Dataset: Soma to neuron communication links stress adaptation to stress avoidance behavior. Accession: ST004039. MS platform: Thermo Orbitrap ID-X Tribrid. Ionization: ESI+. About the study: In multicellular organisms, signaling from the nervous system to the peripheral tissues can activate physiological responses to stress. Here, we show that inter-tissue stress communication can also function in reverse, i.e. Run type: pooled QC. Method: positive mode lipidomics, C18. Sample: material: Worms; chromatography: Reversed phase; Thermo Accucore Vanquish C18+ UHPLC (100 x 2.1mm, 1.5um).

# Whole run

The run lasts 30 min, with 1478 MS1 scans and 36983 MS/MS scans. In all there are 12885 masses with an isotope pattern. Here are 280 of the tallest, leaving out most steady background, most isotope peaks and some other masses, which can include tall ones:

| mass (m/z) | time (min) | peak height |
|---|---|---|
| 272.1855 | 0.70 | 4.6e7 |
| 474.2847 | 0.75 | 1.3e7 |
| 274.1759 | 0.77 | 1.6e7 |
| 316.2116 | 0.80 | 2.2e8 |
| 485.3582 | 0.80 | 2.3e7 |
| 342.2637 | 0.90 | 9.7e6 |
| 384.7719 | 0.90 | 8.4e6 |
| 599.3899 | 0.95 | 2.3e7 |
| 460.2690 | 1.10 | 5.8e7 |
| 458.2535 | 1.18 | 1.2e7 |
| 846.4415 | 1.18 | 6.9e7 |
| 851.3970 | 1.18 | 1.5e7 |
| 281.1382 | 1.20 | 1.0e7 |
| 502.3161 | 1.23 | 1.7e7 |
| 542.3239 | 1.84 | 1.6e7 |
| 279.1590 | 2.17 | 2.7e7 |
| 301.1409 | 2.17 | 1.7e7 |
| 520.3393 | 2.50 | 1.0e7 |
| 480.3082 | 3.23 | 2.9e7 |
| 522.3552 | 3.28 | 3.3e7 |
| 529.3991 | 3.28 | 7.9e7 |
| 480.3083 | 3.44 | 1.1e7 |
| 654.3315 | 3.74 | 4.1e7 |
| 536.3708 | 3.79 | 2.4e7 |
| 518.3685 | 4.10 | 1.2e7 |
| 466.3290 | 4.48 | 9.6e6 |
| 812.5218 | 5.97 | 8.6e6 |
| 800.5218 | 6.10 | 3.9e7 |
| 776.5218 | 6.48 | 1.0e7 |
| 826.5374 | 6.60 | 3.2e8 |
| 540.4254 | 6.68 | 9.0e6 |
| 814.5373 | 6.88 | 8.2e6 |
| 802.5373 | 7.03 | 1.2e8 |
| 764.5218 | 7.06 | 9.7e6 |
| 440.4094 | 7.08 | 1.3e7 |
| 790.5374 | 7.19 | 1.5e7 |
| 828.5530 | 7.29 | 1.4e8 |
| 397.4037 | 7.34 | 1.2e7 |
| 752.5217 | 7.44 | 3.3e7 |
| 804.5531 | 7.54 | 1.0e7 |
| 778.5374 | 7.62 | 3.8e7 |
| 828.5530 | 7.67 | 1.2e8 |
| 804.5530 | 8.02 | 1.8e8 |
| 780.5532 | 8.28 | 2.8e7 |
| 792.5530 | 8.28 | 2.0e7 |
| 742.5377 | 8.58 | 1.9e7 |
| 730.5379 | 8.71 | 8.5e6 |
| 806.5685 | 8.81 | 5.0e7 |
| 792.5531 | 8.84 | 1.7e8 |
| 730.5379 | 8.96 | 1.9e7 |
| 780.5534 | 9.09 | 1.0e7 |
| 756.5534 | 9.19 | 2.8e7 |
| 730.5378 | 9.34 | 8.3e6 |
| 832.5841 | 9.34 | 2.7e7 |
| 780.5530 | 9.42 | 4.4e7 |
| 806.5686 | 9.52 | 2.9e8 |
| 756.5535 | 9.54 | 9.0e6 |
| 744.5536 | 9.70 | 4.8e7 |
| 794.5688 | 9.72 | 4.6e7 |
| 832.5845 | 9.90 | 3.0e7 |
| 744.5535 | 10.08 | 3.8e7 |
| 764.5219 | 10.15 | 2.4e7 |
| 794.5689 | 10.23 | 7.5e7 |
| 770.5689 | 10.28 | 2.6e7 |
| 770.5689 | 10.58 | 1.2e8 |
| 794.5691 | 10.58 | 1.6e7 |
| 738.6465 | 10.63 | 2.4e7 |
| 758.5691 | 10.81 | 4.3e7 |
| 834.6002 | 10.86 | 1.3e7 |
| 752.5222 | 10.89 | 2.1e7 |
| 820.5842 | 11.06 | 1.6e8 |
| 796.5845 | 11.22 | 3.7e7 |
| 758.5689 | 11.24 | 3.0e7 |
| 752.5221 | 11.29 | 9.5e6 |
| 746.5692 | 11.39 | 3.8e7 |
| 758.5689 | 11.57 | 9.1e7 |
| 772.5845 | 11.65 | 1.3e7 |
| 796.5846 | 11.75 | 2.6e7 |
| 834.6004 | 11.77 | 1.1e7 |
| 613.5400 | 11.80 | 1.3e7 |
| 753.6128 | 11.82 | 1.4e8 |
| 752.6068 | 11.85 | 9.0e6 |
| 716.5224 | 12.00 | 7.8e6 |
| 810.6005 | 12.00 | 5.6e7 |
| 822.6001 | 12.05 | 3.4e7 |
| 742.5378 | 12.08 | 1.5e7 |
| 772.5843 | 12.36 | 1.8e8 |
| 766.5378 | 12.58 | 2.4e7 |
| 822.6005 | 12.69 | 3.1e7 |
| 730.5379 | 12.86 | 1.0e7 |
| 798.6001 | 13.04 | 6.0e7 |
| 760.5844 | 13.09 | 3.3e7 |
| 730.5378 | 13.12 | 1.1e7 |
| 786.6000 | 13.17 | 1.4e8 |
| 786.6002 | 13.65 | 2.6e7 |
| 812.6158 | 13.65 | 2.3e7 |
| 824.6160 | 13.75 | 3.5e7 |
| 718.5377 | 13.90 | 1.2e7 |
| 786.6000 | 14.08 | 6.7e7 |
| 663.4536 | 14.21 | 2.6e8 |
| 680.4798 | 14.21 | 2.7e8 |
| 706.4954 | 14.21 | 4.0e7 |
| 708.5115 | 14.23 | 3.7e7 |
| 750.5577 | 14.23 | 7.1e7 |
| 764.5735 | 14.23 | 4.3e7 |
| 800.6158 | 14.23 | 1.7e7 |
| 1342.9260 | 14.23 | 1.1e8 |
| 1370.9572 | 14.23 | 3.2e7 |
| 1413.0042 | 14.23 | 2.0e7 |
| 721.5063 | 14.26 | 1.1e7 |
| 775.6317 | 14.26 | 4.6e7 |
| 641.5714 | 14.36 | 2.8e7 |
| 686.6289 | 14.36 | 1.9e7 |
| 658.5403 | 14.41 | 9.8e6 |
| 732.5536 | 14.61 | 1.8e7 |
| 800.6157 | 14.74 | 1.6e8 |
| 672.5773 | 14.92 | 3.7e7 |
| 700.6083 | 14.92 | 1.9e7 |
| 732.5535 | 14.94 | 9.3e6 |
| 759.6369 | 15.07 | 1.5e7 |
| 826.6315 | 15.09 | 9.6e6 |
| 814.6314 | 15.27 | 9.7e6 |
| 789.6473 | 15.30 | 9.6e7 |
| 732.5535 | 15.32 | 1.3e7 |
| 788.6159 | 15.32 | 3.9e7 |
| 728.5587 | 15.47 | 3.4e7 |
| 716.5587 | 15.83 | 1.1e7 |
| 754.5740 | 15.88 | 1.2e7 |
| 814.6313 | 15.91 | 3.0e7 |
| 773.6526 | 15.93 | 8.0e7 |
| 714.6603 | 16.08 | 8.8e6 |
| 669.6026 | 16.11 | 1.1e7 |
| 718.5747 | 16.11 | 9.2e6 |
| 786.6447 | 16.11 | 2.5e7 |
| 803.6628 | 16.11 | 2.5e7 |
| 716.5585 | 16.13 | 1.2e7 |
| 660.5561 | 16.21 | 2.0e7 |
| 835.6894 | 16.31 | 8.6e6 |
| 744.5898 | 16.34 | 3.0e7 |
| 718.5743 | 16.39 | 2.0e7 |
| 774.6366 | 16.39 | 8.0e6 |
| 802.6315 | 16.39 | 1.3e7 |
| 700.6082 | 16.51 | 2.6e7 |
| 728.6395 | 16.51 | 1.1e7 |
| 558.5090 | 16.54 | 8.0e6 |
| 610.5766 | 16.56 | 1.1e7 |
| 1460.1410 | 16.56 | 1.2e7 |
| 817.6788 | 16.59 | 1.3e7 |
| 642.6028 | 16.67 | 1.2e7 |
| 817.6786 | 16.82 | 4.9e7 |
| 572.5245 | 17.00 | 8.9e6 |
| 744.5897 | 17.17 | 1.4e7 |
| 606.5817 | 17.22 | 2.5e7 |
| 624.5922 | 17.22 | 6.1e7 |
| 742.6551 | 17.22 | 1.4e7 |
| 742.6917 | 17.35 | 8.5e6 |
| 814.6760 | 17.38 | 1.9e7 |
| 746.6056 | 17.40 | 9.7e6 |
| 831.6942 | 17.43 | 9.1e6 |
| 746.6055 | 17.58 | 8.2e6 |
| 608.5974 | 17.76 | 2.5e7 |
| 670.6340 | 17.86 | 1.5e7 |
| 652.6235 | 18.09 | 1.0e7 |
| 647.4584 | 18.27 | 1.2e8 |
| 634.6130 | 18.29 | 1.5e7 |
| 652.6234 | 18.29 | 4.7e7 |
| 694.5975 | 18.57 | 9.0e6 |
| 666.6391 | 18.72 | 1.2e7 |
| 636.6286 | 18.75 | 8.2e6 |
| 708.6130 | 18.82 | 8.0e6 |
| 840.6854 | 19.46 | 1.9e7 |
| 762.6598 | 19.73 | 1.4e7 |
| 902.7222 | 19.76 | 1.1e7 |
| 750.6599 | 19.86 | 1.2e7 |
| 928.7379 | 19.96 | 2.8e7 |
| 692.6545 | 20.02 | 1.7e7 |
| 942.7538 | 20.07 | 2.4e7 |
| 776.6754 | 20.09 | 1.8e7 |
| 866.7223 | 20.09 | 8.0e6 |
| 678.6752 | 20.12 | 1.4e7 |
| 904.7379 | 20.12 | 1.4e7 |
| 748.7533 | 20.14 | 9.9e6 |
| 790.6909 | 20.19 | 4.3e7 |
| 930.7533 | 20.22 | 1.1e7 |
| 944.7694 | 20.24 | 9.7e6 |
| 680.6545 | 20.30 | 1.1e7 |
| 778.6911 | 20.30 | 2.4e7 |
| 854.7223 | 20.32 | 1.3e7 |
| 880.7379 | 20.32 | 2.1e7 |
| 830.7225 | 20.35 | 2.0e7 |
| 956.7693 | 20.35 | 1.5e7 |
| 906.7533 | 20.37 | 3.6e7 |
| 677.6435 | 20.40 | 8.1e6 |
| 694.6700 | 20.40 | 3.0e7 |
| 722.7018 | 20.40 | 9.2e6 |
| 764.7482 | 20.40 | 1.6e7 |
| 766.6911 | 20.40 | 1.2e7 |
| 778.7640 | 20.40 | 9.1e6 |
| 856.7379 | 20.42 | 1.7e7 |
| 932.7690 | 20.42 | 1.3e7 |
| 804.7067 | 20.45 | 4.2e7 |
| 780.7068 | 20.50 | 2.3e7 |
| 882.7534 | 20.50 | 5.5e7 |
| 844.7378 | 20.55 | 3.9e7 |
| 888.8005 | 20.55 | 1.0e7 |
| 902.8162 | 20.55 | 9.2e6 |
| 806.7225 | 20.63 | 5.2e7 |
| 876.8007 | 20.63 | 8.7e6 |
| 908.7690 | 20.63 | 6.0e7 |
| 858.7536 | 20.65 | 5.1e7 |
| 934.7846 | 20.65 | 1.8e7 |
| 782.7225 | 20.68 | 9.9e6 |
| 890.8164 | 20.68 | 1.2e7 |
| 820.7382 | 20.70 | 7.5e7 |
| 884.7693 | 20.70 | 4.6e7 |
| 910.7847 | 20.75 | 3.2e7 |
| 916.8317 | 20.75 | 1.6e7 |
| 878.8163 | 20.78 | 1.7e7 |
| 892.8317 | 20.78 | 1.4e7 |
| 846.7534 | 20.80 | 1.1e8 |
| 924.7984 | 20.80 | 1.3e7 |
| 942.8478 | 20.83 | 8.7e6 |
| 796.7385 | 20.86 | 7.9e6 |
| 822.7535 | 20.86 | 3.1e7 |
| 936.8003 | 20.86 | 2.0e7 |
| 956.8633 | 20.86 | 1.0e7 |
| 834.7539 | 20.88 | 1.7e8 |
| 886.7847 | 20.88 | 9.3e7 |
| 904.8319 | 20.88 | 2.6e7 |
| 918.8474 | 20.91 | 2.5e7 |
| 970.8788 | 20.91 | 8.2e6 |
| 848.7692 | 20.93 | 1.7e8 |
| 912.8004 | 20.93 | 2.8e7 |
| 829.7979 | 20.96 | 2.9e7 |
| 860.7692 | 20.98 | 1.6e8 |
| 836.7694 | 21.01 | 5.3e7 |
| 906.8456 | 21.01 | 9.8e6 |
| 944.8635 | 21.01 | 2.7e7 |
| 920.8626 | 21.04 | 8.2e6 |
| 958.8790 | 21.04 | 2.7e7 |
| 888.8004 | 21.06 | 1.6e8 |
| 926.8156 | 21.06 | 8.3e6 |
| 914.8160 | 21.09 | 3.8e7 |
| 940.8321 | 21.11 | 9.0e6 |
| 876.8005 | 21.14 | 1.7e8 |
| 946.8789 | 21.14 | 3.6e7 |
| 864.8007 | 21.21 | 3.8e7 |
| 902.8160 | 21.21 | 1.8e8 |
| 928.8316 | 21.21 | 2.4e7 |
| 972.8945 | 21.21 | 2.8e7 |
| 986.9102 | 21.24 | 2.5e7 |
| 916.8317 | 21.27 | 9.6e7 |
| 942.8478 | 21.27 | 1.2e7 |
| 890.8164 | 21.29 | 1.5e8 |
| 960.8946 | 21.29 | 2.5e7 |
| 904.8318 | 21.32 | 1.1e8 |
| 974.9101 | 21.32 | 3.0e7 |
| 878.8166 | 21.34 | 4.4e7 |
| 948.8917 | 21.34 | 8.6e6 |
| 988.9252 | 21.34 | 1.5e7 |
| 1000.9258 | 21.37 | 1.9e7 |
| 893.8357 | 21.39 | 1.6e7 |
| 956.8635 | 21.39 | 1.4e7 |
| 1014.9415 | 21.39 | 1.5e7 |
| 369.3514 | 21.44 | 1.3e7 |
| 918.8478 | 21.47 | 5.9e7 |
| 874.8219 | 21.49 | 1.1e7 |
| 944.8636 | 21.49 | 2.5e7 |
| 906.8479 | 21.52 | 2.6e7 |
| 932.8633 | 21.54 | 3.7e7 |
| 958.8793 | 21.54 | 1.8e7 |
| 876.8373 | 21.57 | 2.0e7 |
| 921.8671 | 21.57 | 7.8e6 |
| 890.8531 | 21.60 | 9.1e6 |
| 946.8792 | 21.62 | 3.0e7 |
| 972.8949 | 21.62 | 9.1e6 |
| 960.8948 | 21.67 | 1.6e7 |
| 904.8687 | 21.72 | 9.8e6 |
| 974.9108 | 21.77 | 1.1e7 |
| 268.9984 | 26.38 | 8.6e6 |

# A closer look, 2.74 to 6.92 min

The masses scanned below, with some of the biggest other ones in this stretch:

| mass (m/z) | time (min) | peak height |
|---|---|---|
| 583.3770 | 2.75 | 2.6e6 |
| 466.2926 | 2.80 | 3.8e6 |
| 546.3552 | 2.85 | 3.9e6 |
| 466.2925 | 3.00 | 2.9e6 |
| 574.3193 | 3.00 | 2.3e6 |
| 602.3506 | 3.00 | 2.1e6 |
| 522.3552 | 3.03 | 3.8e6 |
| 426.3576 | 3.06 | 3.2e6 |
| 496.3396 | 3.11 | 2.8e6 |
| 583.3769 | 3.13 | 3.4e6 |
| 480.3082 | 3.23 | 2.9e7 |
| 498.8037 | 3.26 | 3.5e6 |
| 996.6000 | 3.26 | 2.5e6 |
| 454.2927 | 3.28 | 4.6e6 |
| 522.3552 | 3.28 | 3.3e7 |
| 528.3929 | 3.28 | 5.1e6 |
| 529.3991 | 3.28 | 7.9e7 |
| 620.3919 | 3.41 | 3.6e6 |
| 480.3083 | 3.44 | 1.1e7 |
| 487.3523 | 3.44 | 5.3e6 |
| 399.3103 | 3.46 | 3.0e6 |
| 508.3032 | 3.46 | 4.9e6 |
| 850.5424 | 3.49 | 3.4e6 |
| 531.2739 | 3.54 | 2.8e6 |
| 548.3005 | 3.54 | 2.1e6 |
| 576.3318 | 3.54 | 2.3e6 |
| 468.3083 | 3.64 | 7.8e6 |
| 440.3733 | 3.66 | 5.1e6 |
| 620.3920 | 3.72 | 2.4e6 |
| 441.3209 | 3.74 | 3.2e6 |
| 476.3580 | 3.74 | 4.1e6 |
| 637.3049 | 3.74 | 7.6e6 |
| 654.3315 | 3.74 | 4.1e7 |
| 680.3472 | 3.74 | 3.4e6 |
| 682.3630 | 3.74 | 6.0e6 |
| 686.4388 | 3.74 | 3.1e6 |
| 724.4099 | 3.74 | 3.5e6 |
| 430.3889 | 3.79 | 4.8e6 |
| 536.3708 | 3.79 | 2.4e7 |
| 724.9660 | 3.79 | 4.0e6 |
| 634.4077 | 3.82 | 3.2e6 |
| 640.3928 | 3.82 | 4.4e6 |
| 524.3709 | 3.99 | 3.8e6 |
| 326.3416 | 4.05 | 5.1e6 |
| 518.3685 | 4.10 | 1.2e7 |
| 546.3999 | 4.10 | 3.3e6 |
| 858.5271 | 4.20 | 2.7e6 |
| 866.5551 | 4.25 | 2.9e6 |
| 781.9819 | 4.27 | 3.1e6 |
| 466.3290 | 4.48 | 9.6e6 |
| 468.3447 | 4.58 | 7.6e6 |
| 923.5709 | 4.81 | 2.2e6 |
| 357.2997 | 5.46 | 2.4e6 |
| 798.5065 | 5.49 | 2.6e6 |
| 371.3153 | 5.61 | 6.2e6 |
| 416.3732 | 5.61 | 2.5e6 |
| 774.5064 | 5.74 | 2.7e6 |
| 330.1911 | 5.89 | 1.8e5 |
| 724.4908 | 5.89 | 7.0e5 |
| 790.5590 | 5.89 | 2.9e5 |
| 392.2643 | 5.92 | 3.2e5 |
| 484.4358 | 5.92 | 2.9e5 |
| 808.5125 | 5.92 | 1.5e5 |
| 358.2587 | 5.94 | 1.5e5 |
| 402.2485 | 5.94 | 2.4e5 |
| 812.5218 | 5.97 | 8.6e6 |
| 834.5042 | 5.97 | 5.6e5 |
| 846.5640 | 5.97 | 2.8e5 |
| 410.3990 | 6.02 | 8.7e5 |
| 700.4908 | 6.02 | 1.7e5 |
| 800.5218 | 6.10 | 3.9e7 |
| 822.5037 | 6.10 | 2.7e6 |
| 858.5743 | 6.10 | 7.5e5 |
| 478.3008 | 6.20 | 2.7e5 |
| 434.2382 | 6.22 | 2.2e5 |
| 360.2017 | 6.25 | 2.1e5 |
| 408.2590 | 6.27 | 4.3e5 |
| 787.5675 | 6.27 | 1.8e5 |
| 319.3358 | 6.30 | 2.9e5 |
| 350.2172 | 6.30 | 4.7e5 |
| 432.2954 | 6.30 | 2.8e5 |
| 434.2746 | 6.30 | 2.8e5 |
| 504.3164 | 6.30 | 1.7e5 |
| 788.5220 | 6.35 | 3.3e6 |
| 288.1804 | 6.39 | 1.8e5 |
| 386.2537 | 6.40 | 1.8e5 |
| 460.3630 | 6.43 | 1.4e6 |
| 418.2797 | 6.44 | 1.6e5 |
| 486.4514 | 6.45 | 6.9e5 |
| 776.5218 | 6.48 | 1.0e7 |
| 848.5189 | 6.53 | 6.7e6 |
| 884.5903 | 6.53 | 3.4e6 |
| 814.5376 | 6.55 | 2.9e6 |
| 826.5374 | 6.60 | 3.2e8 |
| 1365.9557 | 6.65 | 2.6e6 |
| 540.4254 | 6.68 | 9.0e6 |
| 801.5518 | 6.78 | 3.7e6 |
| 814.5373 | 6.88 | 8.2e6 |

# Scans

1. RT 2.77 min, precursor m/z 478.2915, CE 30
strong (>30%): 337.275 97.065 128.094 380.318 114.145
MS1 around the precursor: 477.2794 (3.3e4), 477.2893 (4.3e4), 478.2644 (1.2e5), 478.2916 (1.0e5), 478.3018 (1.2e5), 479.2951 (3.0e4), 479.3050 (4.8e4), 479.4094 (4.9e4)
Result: Ion formula C23H45NO7P+; adduct and structure open. This scan alone may not settle the call. The spectrum may be mixed.

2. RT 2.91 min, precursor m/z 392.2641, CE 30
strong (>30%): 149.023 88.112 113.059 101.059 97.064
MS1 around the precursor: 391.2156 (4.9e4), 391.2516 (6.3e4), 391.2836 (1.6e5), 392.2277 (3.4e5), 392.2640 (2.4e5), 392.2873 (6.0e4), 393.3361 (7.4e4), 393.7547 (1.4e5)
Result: Tentative composition C19H38NO7+. This ion alone may not settle the call. (p = 0.89) The spectrum may be mixed.
Peaks: m/z 149.023 C8H5O3+; m/z 113.059 C6H9O2+; m/z 101.059 C5H9O2+; m/z 97.064 C6H9O+; m/z 88.112 C5H14N+

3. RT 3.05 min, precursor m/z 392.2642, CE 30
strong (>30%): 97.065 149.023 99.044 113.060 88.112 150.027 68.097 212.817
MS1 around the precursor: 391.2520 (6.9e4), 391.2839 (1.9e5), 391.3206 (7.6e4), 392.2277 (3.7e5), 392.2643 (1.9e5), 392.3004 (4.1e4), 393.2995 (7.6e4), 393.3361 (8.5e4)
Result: Tentative composition C19H38NO7+. (p = 0.51) The spectrum may be mixed.
Peaks: m/z 149.023 C8H5O3+; m/z 113.060 C6H9O2+; m/z 99.044 C5H7O2+; m/z 97.065 C6H9O+; m/z 88.112 C5H14N+

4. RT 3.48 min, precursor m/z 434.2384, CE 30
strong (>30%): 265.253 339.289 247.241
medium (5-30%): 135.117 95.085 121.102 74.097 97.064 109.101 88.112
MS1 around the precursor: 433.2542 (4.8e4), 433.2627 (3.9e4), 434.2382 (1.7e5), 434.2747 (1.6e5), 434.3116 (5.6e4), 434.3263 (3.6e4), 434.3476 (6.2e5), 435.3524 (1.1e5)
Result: Small ions: 109.101 C8H13+, 97.064 C6H9O+, 95.085 C7H11+, 74.097 C4H12N+. Formula: undetermined. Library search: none. The spectrum may be mixed.

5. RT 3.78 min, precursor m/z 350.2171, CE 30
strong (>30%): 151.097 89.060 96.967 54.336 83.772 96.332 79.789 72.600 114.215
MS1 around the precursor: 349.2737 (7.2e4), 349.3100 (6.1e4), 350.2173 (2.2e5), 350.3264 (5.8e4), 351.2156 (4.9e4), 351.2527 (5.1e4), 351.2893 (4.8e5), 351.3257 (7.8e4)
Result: Ion formula C16H32NO7+; adduct and structure open. Some main peaks are unassigned, so the spectrum may be mixed.

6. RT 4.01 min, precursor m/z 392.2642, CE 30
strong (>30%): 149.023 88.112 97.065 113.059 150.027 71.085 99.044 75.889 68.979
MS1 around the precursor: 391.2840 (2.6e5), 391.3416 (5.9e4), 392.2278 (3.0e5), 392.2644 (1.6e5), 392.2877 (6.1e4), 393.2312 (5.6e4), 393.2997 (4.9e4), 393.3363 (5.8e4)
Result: Tentative composition C19H38NO7+. (p = 0.51) The spectrum may be mixed.
Peaks: m/z 149.023 C8H5O3+; m/z 113.059 C6H9O2+; m/z 99.044 C5H7O2+; m/z 97.065 C6H9O+; m/z 88.112 C5H14N+; m/z 71.085 C5H11+

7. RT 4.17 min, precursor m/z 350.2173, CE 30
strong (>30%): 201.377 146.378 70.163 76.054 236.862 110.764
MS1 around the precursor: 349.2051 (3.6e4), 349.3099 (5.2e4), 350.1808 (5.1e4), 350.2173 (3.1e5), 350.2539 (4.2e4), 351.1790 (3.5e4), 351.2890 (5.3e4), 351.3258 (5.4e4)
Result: Tentative composition C16H32NO7+. This ion alone may not settle the call. Some main peaks are unassigned, so the spectrum may be mixed.

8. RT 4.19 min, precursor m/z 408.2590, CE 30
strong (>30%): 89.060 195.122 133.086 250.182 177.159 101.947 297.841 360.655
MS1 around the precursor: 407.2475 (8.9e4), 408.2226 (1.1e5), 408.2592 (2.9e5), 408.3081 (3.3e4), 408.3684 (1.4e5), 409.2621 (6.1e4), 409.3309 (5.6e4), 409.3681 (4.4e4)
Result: Tentative composition C19H38NO8+. This scan alone may not settle the call. (p = 0.83) The spectrum may be mixed.
Peaks: m/z 195.122 C8H19O5+; m/z 133.086 C6H13O3+; m/z 89.060 C4H9O2+

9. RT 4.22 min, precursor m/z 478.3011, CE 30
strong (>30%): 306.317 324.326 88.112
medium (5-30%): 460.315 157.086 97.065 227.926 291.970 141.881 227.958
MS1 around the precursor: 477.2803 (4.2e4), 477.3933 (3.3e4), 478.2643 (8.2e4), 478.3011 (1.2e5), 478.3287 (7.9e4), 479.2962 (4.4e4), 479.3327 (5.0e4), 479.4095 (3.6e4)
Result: Small ions: 157.086 C8H13O3+, 97.065 C6H9O+, 88.112 C5H14N+. Formula: undetermined. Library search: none. The spectrum may be mixed.

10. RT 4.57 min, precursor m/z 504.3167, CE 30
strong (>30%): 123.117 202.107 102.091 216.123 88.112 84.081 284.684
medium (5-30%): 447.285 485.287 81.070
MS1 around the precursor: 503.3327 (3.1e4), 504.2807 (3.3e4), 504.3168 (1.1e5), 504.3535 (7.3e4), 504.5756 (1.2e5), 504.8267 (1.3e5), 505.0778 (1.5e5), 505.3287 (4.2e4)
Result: Small ions: 123.117 C9H15+, 102.091 C5H12NO+, 88.112 C5H14N+, 84.081 C5H10N+, 81.070 C6H9+. Often a marker: 84.081 (lysine or pipecolate immonium); isomers are possible. Formula: undetermined. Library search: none. The spectrum may be mixed.

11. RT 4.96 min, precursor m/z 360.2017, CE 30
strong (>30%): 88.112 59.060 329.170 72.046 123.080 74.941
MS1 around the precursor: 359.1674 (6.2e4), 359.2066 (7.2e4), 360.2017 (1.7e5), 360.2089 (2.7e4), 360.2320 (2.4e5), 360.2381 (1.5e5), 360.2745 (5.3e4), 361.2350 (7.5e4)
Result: Tentative composition C17H30NO7+. This ion alone may not settle the call. The spectrum may be mixed.

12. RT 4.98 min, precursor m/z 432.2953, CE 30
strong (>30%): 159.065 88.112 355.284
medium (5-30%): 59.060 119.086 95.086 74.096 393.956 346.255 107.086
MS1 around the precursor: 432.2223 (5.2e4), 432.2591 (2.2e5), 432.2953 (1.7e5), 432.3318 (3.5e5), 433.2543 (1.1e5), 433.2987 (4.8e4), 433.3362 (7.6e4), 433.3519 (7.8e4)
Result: Candidate ion formulas, none certain: C22H42NO7+, score 0.80. If C22H42NO7+: fragments: 355.284 C21H39O4+, 159.065 C7H11O4+, 119.086 C9H11+, 107.086 C8H11+, 95.086 C7H11+, 88.112 C5H14N+, 74.096 C4H12N+. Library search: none. The spectrum may be mixed.

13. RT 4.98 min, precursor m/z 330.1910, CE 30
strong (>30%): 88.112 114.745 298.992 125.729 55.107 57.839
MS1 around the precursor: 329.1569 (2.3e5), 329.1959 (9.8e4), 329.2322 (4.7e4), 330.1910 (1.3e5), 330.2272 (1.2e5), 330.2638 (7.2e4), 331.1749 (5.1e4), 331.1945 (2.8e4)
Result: Tentative composition C16H28NO6+. This scan alone may not settle the call. Some main peaks are unassigned, so the spectrum may be mixed. The spectrum may be mixed.

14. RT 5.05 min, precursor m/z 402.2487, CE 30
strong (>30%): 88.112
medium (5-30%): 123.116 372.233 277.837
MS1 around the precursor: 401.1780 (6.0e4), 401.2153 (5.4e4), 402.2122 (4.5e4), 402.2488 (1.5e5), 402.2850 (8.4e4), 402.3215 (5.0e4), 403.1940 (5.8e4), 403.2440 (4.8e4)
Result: Tentative composition C20H36NO7+. This ion alone may not settle the call. (p = 0.62) The spectrum may be mixed.
Peaks: m/z 123.116 C9H15+; m/z 88.112 C5H14N+

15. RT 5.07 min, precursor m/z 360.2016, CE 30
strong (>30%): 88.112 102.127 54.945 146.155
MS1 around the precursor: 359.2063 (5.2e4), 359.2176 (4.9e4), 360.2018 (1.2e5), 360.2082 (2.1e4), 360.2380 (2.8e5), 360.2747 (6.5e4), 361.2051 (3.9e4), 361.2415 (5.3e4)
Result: Tentative composition C17H30NO7+. This scan alone may not settle the call. (p = 0.83) The spectrum may be mixed.
Peaks: m/z 102.127 C6H16N+; m/z 88.112 C5H14N+

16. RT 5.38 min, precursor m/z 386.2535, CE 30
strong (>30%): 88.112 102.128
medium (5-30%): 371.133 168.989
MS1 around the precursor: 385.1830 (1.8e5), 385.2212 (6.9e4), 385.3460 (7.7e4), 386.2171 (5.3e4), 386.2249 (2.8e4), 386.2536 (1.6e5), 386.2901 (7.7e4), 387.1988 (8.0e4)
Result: Tentative composition C20H36NO6+. This scan alone may not settle the call. (p = 0.83) The spectrum may be mixed.
Peaks: m/z 102.128 C6H16N+; m/z 88.112 C5H14N+

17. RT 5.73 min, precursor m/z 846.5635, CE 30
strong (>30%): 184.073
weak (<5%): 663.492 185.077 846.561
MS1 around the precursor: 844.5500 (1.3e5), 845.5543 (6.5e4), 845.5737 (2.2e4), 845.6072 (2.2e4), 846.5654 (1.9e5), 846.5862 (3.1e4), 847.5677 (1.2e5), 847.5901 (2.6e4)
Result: Ion formula C46H82NNaO9P+; adduct and structure open. This ion alone may not settle the call. (p = 0.90).
Peaks: m/z 846.561 C46H82NNaO9P+ precursor; m/z 663.492 C34H73NaO8P+

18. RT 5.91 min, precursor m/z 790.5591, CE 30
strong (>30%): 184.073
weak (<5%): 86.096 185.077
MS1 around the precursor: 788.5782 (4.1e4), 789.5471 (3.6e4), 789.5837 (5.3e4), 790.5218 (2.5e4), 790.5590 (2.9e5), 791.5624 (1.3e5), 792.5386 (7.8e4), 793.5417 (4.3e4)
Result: Likely formula C42H80NO10P ([M+H]+, ion C42H81NO10P+). (p = 0.94). Class: Glycerophospholipids.
Peaks: m/z 184.073 C5H15NO4P+

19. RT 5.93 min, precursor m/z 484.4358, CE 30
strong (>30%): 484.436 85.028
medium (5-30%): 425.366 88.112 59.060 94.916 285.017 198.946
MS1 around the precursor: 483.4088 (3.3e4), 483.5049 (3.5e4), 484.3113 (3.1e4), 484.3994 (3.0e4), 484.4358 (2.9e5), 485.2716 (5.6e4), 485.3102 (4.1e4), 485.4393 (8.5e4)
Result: Tentative composition C29H58NO4+. This scan alone may not settle the call. (p = 0.88).
Peaks: m/z 484.436 C29H58NO4+ precursor; m/z 88.112 C5H14N+; m/z 85.028 C4H5O2+

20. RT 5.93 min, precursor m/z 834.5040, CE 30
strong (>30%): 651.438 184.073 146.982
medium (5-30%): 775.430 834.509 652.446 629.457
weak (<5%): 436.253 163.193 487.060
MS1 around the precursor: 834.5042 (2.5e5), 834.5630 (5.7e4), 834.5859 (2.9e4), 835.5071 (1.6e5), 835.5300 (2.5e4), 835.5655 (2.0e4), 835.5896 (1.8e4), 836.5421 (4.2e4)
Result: Ion formula C47H74NNaO8P+; adduct and structure open. (p = 0.93). Class: Glycerophospholipids.
Peaks: m/z 834.509 C47H74NNaO8P+ precursor; m/z 775.430 C44H65NaO8P+ loss of C3H9N; m/z 629.457 C42H61O4+; m/z 146.982 C2H5NaO4P+

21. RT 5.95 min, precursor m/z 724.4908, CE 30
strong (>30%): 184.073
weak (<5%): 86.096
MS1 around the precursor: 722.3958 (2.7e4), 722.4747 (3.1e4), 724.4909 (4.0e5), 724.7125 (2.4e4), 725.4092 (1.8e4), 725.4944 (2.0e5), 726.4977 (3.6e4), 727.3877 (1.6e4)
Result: Lipid: PC 32:5 (C40H70NO8P, [M+H]+). Sum composition; the individual chains are not resolved.
Peaks: m/z 184.073 C5H15NO4P+

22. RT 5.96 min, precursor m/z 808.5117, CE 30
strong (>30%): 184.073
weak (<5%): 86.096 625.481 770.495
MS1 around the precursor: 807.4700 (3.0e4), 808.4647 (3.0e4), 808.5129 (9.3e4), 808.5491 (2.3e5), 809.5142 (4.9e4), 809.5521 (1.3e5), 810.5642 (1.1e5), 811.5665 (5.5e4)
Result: Likely formula C44H74NO10P ([M+H]+, ion C44H75NO10P+). (p = 0.89) Class: Glycerophospholipids. The spectrum may be mixed.
Peaks: m/z 184.073 C5H15NO4P+; m/z 86.096 C5H12N+

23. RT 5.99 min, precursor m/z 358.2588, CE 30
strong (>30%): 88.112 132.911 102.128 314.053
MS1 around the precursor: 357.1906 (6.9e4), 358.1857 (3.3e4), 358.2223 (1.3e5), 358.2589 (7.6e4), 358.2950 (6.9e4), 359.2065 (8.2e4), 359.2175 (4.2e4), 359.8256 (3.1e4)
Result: Tentative composition C19H36NO5+. This scan alone may not settle the call. (p = 0.78) The spectrum may be mixed.
Peaks: m/z 102.128 C6H16N+; m/z 88.112 C5H14N+

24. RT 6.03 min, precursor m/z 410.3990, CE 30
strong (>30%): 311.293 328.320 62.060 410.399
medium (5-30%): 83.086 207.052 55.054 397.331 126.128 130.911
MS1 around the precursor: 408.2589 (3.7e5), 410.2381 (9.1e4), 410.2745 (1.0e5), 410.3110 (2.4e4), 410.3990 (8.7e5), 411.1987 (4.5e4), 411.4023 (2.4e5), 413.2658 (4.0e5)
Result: N-acylethanolamine; NAE 24:1; C26H51NO2; [M+H]+. The chain is known only by its carbons and double bonds.
Peaks: m/z 410.399 C26H52NO2+ precursor; m/z 328.320 C20H42NO2+ loss of C6H10; m/z 311.293 C20H39O2+ loss of C6H13N; m/z 126.128 C8H16N+; m/z 83.086 C6H11+; m/z 62.060 C2H8NO+; m/z 55.054 C4H7+

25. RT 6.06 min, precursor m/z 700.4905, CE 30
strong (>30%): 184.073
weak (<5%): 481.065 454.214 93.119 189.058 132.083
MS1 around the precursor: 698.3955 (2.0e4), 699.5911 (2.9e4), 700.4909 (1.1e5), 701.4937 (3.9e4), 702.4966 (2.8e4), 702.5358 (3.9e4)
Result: Fragments are those of a phosphatidylcholine. Mass fits PC 30:3, C38H70NO8P, as [M+H]+.
Peaks: m/z 184.073 C5H15NO4P+

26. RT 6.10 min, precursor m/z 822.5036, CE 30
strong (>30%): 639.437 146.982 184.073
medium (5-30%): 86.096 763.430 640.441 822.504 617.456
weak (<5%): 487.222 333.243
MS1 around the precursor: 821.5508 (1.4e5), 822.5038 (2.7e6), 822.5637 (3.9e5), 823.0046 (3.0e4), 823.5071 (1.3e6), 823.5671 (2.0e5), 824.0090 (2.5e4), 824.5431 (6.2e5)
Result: Likely formula C46H74NO8P ([M+Na]+, ion C46H74NNaO8P+). (p = 0.96). Class: Glycerophospholipids.
Peaks: m/z 822.504 C46H74NNaO8P+ precursor; m/z 763.430 C43H65NaO8P+ loss of C3H9N; m/z 617.456 C41H61O4+; m/z 146.982 C2H5NaO4P+; m/z 86.096 C5H12N+

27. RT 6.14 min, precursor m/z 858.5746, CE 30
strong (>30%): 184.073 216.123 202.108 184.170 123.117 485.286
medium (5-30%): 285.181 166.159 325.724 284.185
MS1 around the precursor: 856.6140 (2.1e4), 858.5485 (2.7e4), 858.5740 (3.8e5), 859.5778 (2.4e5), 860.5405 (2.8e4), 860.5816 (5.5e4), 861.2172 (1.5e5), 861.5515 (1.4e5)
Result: Small ions: 166.159 C11H20N+, 123.117 C9H15+. Formula: undetermined. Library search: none.

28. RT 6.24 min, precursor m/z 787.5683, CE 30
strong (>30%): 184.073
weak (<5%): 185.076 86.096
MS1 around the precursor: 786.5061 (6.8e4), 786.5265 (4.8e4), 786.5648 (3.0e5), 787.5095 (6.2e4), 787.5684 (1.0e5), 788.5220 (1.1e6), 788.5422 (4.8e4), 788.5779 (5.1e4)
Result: Tentative composition C43H81NO9P+.

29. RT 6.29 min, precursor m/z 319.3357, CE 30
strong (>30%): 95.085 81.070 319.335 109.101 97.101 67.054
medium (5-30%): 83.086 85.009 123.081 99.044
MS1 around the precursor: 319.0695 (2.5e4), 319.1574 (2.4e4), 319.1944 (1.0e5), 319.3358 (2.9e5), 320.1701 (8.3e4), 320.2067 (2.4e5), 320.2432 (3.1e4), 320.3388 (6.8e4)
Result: Ion formula C23H43+; adduct and structure open. (p = 0.99).
Peaks: m/z 319.335 C23H43+ precursor; m/z 109.101 C8H13+; m/z 97.101 C7H13+; m/z 95.085 C7H11+; m/z 83.086 C6H11+; m/z 81.070 C6H9+; m/z 67.054 C5H7+

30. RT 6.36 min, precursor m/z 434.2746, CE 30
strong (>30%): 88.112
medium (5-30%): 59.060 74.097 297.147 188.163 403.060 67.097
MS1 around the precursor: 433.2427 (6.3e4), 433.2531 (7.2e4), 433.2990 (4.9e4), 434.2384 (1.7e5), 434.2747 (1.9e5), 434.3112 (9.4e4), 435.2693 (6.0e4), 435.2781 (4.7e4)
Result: Small ions: 88.112 C5H14N+, 74.097 C4H12N+, 59.060 C2H7N2+. Formula: undetermined. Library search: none. The spectrum may be mixed.

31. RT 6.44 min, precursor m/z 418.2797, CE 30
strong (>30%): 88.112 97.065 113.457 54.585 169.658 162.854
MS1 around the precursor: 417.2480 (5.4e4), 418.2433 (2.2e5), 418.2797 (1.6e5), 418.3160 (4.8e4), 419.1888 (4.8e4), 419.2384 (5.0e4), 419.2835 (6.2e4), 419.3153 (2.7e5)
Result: Tentative composition C21H40NO7+. Some main peaks are unassigned, so the spectrum may be mixed. The spectrum may be mixed.

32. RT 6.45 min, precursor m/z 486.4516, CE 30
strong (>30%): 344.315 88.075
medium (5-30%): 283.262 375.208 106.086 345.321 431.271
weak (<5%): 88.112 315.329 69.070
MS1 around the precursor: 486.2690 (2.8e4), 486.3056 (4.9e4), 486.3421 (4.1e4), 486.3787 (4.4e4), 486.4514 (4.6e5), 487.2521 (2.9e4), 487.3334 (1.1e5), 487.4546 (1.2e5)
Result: Tentative composition C29H60NO4+. (p = 0.51).
Peaks: m/z 344.315 C20H42NO3+; m/z 283.262 C18H35O2+; m/z 106.086 C4H12NO2+; m/z 88.112 C5H14N+; m/z 88.075 C4H10NO+

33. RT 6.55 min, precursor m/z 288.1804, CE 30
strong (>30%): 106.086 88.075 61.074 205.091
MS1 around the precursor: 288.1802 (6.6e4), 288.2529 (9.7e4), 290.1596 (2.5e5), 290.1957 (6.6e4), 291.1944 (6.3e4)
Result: Tentative composition C14H26NO5+. (p = 0.86) The spectrum may be mixed.
Peaks: m/z 106.086 C4H12NO2+; m/z 88.075 C4H10NO+

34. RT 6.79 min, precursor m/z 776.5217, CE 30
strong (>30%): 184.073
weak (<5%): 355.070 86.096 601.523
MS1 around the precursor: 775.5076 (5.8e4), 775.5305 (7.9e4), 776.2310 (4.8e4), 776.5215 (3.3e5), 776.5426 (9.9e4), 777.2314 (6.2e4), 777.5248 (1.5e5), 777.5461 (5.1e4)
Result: PC 36:7, C44H74NO8P, [M+H]+; phosphatidylcholine by its class-specific fragments. Only the total of carbons and double bonds is known.
Peaks: m/z 184.073 C5H15NO4P+

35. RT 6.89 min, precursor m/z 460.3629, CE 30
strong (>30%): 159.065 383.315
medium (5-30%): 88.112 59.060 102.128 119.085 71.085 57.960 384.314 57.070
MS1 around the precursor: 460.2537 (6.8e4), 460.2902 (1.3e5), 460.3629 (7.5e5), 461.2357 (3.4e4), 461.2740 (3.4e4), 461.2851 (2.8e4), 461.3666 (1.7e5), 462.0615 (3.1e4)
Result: Ion formula C25H50NO6+; adduct and structure open. (p = 0.99). Class: Glycerolipids.
Peaks: m/z 383.315 C23H43O4+ loss of C2H7NO2; m/z 159.065 C7H11O4+; m/z 119.085 C9H11+; m/z 71.085 C5H11+; m/z 57.070 C4H9+

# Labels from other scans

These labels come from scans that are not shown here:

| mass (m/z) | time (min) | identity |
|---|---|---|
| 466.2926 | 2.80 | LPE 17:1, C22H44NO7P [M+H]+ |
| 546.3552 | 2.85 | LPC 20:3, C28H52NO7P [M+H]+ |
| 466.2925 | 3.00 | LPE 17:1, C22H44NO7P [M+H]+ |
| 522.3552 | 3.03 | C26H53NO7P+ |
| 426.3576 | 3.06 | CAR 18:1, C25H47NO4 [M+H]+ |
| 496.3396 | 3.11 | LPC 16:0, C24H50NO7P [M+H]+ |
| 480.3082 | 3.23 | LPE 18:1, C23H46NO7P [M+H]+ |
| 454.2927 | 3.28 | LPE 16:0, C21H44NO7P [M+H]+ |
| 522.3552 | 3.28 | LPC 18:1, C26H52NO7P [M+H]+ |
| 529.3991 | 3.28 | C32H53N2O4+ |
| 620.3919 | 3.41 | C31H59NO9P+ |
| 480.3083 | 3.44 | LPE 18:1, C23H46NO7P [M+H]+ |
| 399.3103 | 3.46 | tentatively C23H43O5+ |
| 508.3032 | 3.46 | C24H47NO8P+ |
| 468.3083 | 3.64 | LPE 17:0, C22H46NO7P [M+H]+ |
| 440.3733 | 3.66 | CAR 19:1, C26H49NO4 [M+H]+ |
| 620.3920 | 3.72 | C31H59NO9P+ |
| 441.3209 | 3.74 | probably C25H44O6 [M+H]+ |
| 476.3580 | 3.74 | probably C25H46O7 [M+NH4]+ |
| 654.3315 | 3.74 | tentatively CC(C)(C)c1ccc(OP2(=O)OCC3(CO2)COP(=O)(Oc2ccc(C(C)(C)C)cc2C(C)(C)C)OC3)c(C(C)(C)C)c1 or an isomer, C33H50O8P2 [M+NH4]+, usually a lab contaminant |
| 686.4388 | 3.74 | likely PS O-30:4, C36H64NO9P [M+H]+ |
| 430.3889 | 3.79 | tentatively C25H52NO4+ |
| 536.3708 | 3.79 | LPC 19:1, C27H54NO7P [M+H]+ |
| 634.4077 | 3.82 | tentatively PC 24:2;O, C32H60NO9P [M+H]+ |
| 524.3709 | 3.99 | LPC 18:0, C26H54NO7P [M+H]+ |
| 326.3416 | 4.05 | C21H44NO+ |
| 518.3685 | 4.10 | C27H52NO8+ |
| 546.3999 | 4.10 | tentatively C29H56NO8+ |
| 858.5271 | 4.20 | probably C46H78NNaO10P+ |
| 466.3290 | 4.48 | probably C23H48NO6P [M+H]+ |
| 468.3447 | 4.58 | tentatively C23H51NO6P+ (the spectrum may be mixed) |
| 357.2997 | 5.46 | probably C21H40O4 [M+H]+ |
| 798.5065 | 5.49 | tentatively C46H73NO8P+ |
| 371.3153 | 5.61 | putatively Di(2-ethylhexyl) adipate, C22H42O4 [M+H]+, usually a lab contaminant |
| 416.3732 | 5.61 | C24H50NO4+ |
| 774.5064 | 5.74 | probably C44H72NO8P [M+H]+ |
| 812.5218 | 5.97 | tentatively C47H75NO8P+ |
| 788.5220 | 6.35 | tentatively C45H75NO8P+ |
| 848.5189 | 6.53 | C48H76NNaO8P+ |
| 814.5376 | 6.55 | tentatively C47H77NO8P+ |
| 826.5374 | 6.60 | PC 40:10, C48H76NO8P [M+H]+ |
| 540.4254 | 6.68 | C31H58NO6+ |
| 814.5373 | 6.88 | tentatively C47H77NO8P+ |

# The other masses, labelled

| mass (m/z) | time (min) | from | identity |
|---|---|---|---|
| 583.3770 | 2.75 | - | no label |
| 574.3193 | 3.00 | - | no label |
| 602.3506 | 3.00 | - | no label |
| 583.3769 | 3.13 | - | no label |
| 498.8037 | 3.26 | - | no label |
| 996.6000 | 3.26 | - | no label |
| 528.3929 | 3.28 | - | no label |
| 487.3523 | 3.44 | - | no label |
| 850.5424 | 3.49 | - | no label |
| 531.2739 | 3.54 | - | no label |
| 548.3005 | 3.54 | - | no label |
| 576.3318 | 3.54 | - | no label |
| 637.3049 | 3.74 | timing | probably [M+H]+ of the molecule that gives 654.3315 (C33H50O8P2), usually a lab contaminant |
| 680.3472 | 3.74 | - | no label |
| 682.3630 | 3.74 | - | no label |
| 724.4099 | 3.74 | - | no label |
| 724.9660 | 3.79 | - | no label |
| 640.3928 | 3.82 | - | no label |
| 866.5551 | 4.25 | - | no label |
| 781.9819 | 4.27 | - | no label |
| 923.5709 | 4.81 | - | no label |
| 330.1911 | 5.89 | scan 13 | tentatively C16H28NO6+ (the spectrum may be mixed) |
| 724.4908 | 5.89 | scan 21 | PC 32:5, C40H70NO8P [M+H]+ |
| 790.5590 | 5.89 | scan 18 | probably C42H80NO10P [M+H]+ |
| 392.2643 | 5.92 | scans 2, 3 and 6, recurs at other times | tentatively C19H38NO7+ (the spectrum may be mixed) (perhaps background, or a peak's tail) |
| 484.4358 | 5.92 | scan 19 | tentatively C29H58NO4+ |
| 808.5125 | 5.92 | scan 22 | probably C44H74NO10P [M+H]+ (the spectrum may be mixed) |
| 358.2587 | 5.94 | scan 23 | tentatively C19H36NO5+ (the spectrum may be mixed) |
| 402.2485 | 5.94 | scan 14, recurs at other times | tentatively C20H36NO7+ (the spectrum may be mixed) (perhaps background, or a peak's tail) |
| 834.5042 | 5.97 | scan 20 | C47H74NNaO8P+ |
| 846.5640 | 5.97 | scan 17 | probably C46H82NNaO9P+ |
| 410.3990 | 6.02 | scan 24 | NAE 24:1, C26H51NO2 [M+H]+ |
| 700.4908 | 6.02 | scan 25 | PC 30:3, C38H70NO8P [M+H]+ |
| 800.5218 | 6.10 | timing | probably [M+H]+ of the molecule that gives 822.5037 (C46H74NO8P) |
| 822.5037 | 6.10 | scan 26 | probably C46H74NO8P [M+Na]+ |
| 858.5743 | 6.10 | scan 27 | no label |
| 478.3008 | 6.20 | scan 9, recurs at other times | no label (perhaps background, or a peak's tail) |
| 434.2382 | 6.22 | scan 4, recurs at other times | no label (perhaps background, or a peak's tail) |
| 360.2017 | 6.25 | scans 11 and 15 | tentatively C17H30NO7+ (the spectrum may be mixed) |
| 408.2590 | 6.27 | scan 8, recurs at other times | tentatively C19H38NO8+ (the spectrum may be mixed) (perhaps background, or a peak's tail) |
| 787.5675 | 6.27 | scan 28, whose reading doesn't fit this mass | no label |
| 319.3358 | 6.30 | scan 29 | C23H43+ |
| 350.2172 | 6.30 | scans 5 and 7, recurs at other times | probably C16H32NO7+ (the spectrum may be mixed) (perhaps background, or a peak's tail) |
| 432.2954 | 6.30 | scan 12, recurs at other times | no label (perhaps background, or a peak's tail) |
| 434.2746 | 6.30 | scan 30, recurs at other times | no label (perhaps background, or a peak's tail) |
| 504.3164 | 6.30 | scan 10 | no label |
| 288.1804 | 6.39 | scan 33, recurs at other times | tentatively C14H26NO5+ (the spectrum may be mixed) (perhaps background, or a peak's tail) |
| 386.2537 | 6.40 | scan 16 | tentatively C20H36NO6+ (the spectrum may be mixed) |
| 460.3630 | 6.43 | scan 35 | C25H50NO6+ |
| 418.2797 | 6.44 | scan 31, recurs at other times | tentatively C21H40NO7+ (the spectrum may be mixed) (perhaps background, or a peak's tail) |
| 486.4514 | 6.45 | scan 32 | tentatively C29H60NO4+ |
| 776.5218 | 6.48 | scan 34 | PC 36:7, C44H74NO8P [M+H]+ |
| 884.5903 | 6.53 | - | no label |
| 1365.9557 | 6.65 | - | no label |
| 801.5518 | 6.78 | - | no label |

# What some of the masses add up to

- At 3.74 min, 2 masses probably come from one molecule, tentatively CC(C)(C)c1ccc(OP2(=O)OCC3(CO2)COP(=O)(Oc2ccc(C(C)(C)C)cc2C(C)(C)C)OC3)c(C(C)(C)C)c1 or an isomer (C33H50O8P2), usually a lab contaminant: 654.3315 [M+NH4]+ and 637.3049 [M+H]+.
- At 6.10 min, 2 masses probably come from one molecule, C46H74NO8P: 822.5037 [M+Na]+ and 800.5218 [M+H]+.